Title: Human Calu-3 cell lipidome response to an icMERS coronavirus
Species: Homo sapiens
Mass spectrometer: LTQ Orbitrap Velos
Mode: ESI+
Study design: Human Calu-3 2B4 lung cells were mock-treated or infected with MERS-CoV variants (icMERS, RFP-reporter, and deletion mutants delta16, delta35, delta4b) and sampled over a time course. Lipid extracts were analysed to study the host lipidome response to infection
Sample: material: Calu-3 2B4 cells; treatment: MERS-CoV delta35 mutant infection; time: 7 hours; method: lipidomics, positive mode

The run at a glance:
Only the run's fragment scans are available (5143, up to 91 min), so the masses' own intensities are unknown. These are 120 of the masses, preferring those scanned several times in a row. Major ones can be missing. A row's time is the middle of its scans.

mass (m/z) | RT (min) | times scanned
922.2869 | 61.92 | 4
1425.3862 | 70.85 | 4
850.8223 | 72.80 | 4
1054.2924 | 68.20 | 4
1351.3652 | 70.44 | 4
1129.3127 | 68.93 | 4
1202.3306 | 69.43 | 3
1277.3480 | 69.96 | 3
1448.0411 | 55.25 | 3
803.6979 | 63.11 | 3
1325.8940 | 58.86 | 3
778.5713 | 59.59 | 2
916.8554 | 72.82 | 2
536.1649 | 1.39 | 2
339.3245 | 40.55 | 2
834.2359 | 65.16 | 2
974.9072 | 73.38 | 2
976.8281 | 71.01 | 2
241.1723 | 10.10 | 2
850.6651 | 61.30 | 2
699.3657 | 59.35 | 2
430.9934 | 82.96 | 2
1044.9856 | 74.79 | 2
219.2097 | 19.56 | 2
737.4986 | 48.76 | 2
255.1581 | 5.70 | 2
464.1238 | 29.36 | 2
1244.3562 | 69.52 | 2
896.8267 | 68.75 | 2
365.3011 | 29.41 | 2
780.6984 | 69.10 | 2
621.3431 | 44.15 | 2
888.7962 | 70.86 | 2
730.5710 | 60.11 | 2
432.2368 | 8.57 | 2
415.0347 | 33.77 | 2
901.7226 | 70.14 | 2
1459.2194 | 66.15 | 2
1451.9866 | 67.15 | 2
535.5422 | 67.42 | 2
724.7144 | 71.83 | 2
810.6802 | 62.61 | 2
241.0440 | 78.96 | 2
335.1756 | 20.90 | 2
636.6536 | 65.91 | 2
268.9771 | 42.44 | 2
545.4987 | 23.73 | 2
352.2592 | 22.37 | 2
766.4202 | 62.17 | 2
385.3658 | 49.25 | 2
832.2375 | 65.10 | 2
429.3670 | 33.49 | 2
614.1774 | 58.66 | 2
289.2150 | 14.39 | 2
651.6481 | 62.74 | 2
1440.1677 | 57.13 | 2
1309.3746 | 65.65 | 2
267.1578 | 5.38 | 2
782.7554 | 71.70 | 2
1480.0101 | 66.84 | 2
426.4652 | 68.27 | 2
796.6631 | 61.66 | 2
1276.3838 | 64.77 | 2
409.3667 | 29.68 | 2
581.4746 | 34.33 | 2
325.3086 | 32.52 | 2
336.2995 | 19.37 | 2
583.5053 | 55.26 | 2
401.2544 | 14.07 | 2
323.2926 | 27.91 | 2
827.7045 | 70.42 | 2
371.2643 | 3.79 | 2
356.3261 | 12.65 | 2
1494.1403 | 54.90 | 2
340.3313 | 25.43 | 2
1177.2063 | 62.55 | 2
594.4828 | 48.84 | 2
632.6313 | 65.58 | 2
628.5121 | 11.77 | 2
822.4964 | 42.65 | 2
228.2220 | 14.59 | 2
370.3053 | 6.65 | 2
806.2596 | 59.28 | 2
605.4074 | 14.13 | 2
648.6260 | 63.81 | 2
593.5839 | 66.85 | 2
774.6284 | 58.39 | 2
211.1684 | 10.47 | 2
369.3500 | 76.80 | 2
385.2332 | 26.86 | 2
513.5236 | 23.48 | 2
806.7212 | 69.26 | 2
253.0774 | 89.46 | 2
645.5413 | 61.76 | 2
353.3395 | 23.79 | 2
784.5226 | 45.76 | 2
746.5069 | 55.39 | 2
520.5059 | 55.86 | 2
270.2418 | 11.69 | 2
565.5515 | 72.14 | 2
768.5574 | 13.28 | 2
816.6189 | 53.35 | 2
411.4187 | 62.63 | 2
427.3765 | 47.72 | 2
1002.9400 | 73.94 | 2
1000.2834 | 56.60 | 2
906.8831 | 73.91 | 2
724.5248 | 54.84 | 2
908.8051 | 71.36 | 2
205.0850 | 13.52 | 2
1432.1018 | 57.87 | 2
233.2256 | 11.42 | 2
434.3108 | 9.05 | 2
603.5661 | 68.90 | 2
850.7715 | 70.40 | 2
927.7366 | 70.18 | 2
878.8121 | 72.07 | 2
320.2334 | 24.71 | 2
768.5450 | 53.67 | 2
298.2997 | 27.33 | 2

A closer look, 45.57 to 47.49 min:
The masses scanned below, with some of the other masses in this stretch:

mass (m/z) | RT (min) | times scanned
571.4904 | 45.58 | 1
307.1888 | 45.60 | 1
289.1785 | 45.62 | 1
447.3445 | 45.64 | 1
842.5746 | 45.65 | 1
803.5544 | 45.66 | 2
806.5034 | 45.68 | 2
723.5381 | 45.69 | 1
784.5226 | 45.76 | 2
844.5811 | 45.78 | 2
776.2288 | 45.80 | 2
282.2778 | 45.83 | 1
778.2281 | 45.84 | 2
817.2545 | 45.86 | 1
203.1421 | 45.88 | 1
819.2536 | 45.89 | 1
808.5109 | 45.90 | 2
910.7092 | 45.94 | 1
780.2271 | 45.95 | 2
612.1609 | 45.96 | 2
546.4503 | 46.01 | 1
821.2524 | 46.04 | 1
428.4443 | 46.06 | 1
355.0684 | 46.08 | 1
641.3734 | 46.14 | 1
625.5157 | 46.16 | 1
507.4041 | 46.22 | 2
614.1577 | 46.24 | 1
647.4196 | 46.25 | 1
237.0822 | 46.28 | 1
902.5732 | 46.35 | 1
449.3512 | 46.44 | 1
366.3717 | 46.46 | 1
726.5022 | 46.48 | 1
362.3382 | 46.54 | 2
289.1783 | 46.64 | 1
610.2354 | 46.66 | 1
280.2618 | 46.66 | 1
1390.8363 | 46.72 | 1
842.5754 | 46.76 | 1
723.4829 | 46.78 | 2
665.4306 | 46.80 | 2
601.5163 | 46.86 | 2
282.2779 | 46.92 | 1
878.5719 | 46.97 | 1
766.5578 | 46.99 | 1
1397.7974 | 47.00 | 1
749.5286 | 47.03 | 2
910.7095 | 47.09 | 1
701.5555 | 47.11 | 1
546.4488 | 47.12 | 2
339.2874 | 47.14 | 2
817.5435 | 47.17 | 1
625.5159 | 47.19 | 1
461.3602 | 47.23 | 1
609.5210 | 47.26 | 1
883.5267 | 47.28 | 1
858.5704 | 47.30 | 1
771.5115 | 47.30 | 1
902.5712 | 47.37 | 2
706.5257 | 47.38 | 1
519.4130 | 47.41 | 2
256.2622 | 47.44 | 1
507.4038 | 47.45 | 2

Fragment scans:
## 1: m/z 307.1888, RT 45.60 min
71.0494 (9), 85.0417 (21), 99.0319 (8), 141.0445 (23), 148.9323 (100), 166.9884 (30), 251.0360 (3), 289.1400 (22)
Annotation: By mass alone: 141.0445 C9H5N2+, 71.0494 C4H7O+.

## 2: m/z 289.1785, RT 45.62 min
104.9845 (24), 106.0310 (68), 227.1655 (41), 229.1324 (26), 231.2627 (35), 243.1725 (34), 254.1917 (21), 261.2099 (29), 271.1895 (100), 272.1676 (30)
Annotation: Tentative composition C18H25O3+. A better scan would help confirm this. Some main peaks are unassigned, so the spectrum may be mixed.

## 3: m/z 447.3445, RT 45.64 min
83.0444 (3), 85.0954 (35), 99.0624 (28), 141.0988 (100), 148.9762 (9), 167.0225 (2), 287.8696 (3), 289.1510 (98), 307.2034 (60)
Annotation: Tentative composition C28H47O4+. Some main peaks are unassigned, so the spectrum may be mixed.

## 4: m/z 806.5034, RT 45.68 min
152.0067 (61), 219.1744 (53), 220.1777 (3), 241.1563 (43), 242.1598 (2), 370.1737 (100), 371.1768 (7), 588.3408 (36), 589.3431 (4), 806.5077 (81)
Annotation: Tentatively CC(C)Cc1cc(Cn2c(=O)n(Cc3cc(CC(C)C)c(O)c(C(C)(C)C)c3)c(=O)n(Cc3cc(CC(C)C)c(O)c(C(C)(C)C)c3)c2=O)cc(C(C)(C)C)c1O or a related isomer (C48H69N3O6, [M+Na]+). (p = 0.50). Likely class: Benzene and substituted derivatives.
Peaks: 806.5077 = C48H69N3NaO6+ precursor; 370.1737 = C18H25N3NaO4+; 241.1563 = C15H22NaO+; 219.1744 = C15H23O+; 152.0067 = C3H3N3NaO3+

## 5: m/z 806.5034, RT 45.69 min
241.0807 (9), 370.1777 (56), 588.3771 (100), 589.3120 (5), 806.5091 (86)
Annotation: Ion C48H69N3NaO6+, likely [M+Na]+ of C48H69N3O6; structure open. (p = 0.75). Likely class: Benzene and substituted derivatives. A better scan would help confirm this.
Peaks: 806.5091 = C48H69N3NaO6+ precursor; 370.1777 = C23H25NNaO2+

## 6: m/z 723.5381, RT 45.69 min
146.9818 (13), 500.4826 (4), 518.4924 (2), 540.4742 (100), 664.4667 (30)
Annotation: Tentatively the lipid SM 34:2;O2 (C39H77N2O6P, [M+Na]+). (p = 0.54).
Peaks: 664.4667 = C36H68NNaO6P+ (C3H9N lost); 540.4742 = C34H63NNaO2+ (C5H14NO4P lost); 146.9818 = C2H5NaO4P+

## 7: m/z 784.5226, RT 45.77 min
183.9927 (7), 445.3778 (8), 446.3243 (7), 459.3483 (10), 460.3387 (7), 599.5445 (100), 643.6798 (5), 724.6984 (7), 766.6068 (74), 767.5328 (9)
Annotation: Elutes with scan 4, and together they fit one molecule, C48H69N3O6, as [M+Na]+ there and [M+H]+ here. So this ion is probably C48H70N3O6+.

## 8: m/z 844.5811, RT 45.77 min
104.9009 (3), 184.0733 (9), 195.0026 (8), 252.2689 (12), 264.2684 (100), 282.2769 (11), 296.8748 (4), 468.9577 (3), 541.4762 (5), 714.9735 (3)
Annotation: Tentatively the lipid PE 44:8 (C49H82NO8P, [M+H]+). A better scan would help confirm this. (p = 0.69).
Peaks: 264.2684 = C18H34N+; 252.2689 = C17H34N+; 184.0733 = C5H15NO4P+

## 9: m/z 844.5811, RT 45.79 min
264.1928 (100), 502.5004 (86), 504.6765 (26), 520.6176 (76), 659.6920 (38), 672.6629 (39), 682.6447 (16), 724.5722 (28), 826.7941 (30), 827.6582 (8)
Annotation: Tentative composition C49H83NO8P+.

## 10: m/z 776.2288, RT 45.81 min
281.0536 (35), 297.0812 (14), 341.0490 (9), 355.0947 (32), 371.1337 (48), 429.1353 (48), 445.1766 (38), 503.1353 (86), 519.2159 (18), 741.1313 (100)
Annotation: Reads as siloxane background ion. A better scan would help confirm this. (p = 0.93)

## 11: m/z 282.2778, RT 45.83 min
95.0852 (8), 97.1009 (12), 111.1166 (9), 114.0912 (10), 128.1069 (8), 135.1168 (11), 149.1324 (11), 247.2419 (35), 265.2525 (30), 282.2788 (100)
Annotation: C18H35NO, seen as [M+H]+: FA 18:1 amide. Belongs to fatty acid amide.
Peaks: 282.2788 = C18H36NO+ precursor; 265.2525 = C18H33O+ (NH3 lost); 247.2419 = C18H31+ (H2O + NH3 lost); 149.1324 = C11H17+; 135.1168 = C10H15+; 128.1069 = C7H14NO+ (C11H22 lost); 114.0912 = C6H12NO+ (C12H24 lost); 111.1166 = C8H15+ (C10H21NO lost); 97.1009 = C7H13+ (C11H23NO lost); 95.0852 = C7H11+ (C11H25NO lost)

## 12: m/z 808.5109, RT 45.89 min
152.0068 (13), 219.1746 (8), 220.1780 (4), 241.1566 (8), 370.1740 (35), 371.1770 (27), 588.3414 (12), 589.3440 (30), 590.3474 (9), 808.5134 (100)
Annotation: Tentatively Irganox 3114, CC(C)(C)c1cc(Cn2c(=O)n(Cc3cc(C(C)(C)C)c(O)c(C(C)(C)C)c3)c(=O)n(Cc3cc(C(C)(C)C)c(O)c(C(C)(C)C)c3)c2=O)cc(C(C)(C)C)c1O (C48H69N3O6, [M+Na]+). What was isolated is the M+2 isotope of that ion. (p = 0.58)

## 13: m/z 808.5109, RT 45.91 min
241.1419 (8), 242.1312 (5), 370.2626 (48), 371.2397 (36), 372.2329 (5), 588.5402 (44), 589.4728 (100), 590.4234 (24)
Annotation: Tentatively Irganox 3114, CC(C)(C)c1cc(Cn2c(=O)n(Cc3cc(C(C)(C)C)c(O)c(C(C)(C)C)c3)c(=O)n(Cc3cc(C(C)(C)C)c(O)c(C(C)(C)C)c3)c2=O)cc(C(C)(C)C)c1O (C48H69N3O6, [M+Na]+). (p = 0.62) Likely class: Benzene and substituted derivatives. What was isolated is the M+2 isotope of that ion.

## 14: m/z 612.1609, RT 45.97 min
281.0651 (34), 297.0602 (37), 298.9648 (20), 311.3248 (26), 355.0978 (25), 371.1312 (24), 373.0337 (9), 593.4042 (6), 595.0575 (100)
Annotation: Reads as siloxane background ion. A better scan would help confirm this. (p = 0.93)

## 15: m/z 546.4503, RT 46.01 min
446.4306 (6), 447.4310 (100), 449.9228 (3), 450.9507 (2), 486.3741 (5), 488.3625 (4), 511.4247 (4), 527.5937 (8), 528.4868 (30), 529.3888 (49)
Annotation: Tentative composition C34H60NO4+. A better scan would help confirm this.

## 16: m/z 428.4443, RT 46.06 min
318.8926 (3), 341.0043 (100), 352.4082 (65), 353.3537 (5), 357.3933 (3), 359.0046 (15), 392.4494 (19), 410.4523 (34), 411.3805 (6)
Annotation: Ion formula C27H58NO2+; adduct and structure open. A better scan would help confirm this.

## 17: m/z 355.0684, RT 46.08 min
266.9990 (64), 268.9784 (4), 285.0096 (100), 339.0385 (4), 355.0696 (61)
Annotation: Reads as siloxane background ion. (p = 0.95)

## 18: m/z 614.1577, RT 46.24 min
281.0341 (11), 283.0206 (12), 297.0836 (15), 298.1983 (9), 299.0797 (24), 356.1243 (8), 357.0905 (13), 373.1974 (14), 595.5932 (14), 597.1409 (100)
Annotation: Reads as siloxane background ion. A better scan would help confirm this. (p = 0.93)

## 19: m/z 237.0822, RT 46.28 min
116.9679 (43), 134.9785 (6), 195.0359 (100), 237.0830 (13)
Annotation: Reads as inorganic or metal-containing ion. (p = 0.93)

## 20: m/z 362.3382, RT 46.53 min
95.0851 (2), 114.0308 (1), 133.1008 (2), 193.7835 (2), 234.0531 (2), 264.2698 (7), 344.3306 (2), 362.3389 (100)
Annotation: By mass alone: 133.1008 C10H13+, 95.0851 C7H11+.

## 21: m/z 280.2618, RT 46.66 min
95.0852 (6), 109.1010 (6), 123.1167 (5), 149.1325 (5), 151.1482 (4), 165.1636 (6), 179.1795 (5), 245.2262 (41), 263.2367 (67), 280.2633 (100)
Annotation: Ion formula C18H34NO+; adduct and structure open. (p = 1.00).
Peaks: 280.2633 = C18H34NO+ precursor; 263.2367 = C18H31O+ (NH3 lost); 245.2262 = C18H29+ (H2O + NH3 lost); 179.1795 = C13H23+ (C5H11NO lost); 165.1636 = C12H21+ (C6H13NO lost); 151.1482 = C11H19+ (C7H15NO lost); 149.1325 = C11H17+ (C7H17NO lost); 123.1167 = C9H15+ (C9H19NO lost); 109.1010 = C8H13+ (C10H21NO lost); 95.0852 = C7H11+ (C11H23NO lost)

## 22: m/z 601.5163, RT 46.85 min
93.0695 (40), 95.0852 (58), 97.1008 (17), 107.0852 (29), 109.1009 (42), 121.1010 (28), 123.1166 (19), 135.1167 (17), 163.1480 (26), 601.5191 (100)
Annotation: Ion C39H69O4+, likely [M+H-H2O]+ of C39H70O5; structure open. (p = 0.96). Likely class: Glycerolipids.
Peaks: 601.5191 = C39H69O4+ precursor; 163.1480 = C12H19+; 135.1167 = C10H15+; 123.1166 = C9H15+; 121.1010 = C9H13+; 109.1009 = C8H13+; 107.0852 = C8H11+; 97.1008 = C7H13+; 95.0852 = C7H11+; 93.0695 = C7H9+

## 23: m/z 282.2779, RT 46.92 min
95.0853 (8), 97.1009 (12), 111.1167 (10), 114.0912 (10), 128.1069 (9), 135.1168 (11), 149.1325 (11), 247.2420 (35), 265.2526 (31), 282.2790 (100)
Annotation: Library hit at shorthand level: FA 18:1 amide | C18H35NO | [M+H]+. The chain is known only by its carbons and double bonds. Belongs to fatty acid amide.
Peaks: 282.2790 = C18H36NO+ precursor; 265.2526 = C18H33O+ (NH3 lost); 247.2420 = C18H31+ (H2O + NH3 lost); 149.1325 = C11H17+; 135.1168 = C10H15+; 128.1069 = C7H14NO+ (C11H22 lost); 114.0912 = C6H12NO+ (C12H24 lost); 111.1167 = C8H15+ (C10H21NO lost); 97.1009 = C7H13+ (C11H23NO lost); 95.0853 = C7H11+ (C11H25NO lost)

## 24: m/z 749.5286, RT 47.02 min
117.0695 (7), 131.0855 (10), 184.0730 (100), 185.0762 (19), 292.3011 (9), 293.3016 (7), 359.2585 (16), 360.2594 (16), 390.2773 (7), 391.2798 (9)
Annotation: By mass alone: 131.0855 C10H11+, 117.0695 C9H9+.

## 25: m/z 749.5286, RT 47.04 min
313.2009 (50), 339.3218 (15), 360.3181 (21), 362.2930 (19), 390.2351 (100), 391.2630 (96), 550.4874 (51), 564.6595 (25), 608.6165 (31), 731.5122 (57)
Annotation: Tentative composition C40H78O10P+. A better scan would help confirm this.

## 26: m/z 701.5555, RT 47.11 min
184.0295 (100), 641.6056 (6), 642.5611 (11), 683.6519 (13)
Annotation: Tentative composition C39H78N2O6P+. A better scan would help confirm this.

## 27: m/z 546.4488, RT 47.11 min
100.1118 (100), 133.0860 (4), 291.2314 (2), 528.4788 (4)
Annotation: Tentative composition C34H60NO4+. (p = 0.64).
Peaks: 100.1118 = C6H14N+

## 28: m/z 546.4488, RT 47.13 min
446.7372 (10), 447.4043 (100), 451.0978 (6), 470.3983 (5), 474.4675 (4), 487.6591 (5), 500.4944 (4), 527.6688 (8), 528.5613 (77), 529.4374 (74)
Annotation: Tentative composition C34H60NO4+. A better scan would help confirm this.

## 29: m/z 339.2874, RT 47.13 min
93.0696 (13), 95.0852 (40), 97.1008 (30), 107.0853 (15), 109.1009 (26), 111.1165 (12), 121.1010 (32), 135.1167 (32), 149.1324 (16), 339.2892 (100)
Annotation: Ion formula C21H39O3+; adduct and structure open. May be an in-source fragment. (p = 1.00).
Peaks: 339.2892 = C21H39O3+ precursor; 149.1324 = C11H17+ (C10H22O3 lost); 135.1167 = C10H15+; 121.1010 = C9H13+; 111.1165 = C8H15+; 109.1009 = C8H13+; 107.0853 = C8H11+; 97.1008 = C7H13+; 95.0852 = C7H11+; 93.0696 = C7H9+

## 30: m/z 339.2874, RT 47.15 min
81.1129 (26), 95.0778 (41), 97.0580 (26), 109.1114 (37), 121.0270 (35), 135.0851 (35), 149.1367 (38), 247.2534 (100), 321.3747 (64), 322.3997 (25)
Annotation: Ion formula C21H39O3+; adduct and structure open. A better scan would help confirm this. Some main peaks are unassigned, so the spectrum may be mixed.

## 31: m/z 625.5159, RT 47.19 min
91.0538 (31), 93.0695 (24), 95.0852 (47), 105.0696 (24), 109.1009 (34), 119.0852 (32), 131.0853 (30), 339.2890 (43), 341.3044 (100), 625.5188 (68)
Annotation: Tentative composition C41H69O4+.
Peaks: 625.5188 = C41H69O4+ precursor; 341.3044 = C21H41O3+; 339.2890 = C21H39O3+; 131.0853 = C10H11+; 119.0852 = C9H11+; 109.1009 = C8H13+; 105.0696 = C8H9+; 95.0852 = C7H11+; 93.0695 = C7H9+; 91.0538 = C7H7+

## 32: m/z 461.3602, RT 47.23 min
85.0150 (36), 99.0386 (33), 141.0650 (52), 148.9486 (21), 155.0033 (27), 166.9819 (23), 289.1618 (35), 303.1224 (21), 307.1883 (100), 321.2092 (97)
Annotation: Tentative composition C29H49O4+. A better scan would help confirm this. Some main peaks are unassigned, so the spectrum may be mixed.

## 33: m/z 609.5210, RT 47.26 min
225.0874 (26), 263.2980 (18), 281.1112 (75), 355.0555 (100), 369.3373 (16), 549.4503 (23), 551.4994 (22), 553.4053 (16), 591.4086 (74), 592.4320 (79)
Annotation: Tentative composition C41H69O3+. This ion alone may not settle the call. Some main peaks are unassigned, so the spectrum may be mixed.

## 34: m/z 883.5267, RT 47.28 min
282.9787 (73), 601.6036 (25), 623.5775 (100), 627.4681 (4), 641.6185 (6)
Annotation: Ion C45H81NaO13P+, likely [M+Na]+ of C45H81O13P; structure open. (p = 0.85). Likely class: Glycerophospholipids. A better scan would help confirm this.
Peaks: 623.5775 = C43H75O2+

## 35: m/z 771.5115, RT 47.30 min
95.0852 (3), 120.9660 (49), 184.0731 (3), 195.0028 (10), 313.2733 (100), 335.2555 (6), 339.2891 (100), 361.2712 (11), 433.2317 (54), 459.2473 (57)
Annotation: Tentative composition C40H77NaO10P+.
Peaks: 459.2473 = C21H41NaO7P+; 433.2317 = C19H39NaO7P+; 361.2712 = C21H38NaO3+; 339.2891 = C21H39O3+; 335.2555 = C19H36NaO3+; 313.2733 = C19H37O3+; 195.0028 = C3H9NaO6P+

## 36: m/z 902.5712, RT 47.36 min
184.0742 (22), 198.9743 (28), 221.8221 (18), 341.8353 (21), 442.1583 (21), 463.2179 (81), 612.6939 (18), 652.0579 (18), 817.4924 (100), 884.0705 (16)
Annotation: Tentative composition C47H85NO13P+.

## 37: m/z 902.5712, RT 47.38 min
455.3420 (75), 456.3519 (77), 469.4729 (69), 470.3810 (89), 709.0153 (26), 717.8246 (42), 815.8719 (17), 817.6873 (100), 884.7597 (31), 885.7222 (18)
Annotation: Tentative composition C47H85NO13P+.

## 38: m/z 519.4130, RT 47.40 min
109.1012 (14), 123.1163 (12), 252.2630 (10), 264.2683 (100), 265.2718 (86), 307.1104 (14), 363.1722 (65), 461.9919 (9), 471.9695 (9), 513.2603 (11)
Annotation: Tentative composition C31H55N2O4+. A better scan would help confirm this.

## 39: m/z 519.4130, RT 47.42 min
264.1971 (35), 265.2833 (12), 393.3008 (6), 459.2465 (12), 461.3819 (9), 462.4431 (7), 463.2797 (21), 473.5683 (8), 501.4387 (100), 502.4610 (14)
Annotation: Tentative composition C31H55N2O4+. A better scan would help confirm this.

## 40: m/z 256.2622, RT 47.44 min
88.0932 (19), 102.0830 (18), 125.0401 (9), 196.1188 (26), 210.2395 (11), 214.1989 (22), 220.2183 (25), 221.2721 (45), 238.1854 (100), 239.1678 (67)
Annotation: Tentative composition C16H34NO+. Some main peaks are unassigned, so the spectrum may be mixed.

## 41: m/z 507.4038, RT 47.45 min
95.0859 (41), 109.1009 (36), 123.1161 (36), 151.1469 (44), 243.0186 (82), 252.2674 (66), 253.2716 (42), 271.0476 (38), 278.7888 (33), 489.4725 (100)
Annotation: By mass alone: 109.1009 C8H13+, 95.0859 C7H11+.

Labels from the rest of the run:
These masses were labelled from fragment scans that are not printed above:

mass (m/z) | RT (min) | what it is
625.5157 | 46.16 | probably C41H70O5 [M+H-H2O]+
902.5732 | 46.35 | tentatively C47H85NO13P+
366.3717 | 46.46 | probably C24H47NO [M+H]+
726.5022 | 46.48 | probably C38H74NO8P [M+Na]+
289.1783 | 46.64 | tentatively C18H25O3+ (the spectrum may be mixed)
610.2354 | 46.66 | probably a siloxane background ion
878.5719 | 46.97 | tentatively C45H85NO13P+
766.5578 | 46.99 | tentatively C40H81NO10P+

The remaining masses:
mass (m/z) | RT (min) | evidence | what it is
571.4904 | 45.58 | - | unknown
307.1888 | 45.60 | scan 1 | unknown
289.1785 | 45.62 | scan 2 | tentatively C18H25O3+ (the spectrum may be mixed)
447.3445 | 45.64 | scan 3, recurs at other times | tentatively C28H47O4+ (the spectrum may be mixed) (perhaps background, or a peak's tail)
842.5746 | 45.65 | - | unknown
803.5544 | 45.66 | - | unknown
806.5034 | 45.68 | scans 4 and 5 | tentatively CC(C)Cc1cc(Cn2c(=O)n(Cc3cc(CC(C)C)c(O)c(C(C)(C)C)c3)c(=O)n(Cc3cc(CC(C)C)c(O)c(C(C)(C)C)c3)c2=O)cc(C(C)(C)C)c1O or an isomer, C48H69N3O6 [M+Na]+, usually a lab contaminant
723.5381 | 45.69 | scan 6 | tentatively SM 34:2;O2, C39H77N2O6P [M+Na]+
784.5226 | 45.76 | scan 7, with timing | probably [M+H]+ of the molecule that gives 806.5034 (C48H69N3O6), usually a lab contaminant
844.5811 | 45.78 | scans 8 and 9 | tentatively PE 44:8, C49H82NO8P [M+H]+
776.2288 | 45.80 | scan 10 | probably a siloxane background ion
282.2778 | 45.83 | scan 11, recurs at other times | putatively FA 18:1 amide, C18H35NO [M+H]+, usually a lab contaminant (perhaps background, or a peak's tail)
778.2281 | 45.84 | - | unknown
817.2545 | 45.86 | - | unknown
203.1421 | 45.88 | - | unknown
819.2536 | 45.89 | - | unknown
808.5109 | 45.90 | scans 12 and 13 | perhaps an isotope peak of C48H69N3NaO6+
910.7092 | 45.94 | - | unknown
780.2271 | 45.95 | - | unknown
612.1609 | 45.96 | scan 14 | probably a siloxane background ion
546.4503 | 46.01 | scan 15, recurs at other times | tentatively C34H60NO4+ (perhaps background, or a peak's tail)
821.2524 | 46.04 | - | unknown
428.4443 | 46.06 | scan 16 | probably C27H58NO2+
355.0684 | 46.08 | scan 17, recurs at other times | probably a siloxane background ion (perhaps background, or a peak's tail)
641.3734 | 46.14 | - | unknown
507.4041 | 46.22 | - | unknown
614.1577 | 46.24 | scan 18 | probably a siloxane background ion
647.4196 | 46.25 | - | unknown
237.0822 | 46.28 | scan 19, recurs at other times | probably an inorganic or metal-containing ion (perhaps background, or a peak's tail)
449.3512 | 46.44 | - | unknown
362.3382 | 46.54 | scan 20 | unknown
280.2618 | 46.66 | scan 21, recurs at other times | C18H34NO+ (perhaps background, or a peak's tail)
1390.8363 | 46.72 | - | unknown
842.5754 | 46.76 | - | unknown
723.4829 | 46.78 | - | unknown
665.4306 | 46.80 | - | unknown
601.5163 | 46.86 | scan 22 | probably C39H70O5 [M+H-H2O]+
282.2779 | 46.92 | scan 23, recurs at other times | putatively FA 18:1 amide, C18H35NO [M+H]+, usually a lab contaminant (perhaps background, or a peak's tail)
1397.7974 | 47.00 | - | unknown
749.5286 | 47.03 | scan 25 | tentatively C40H78O10P+
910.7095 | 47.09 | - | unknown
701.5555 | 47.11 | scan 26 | tentatively C39H78N2O6P+
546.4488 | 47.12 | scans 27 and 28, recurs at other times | tentatively C34H60NO4+ (perhaps background, or a peak's tail)
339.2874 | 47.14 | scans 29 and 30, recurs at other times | C21H39O3+ (perhaps background, or a peak's tail)
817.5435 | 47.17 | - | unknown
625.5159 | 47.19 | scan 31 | tentatively C41H69O4+
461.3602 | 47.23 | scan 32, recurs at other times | tentatively C29H49O4+ (the spectrum may be mixed) (perhaps background, or a peak's tail)
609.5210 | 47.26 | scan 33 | tentatively C41H69O3+ (the spectrum may be mixed)
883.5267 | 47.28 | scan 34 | probably C45H81O13P [M+Na]+
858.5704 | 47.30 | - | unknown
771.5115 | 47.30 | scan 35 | tentatively C40H77NaO10P+
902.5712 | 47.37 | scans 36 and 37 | tentatively C47H85NO13P+
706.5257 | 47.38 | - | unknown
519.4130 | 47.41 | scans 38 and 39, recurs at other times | tentatively C31H55N2O4+ (perhaps background, or a peak's tail)
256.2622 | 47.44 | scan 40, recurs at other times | tentatively C16H34NO+ (the spectrum may be mixed) (perhaps background, or a peak's tail)
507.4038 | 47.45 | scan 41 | unknown

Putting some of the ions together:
- At 45.68 min, 2 masses probably come from one molecule, tentatively CC(C)Cc1cc(Cn2c(=O)n(Cc3cc(CC(C)C)c(O)c(C(C)(C)C)c3)c(=O)n(Cc3cc(CC(C)C)c(O)c(C(C)(C)C)c3)c2=O)cc(C(C)(C)C)c1O or an isomer (C48H69N3O6), usually a lab contaminant: 806.5034 [M+Na]+ and 784.5226 [M+H]+.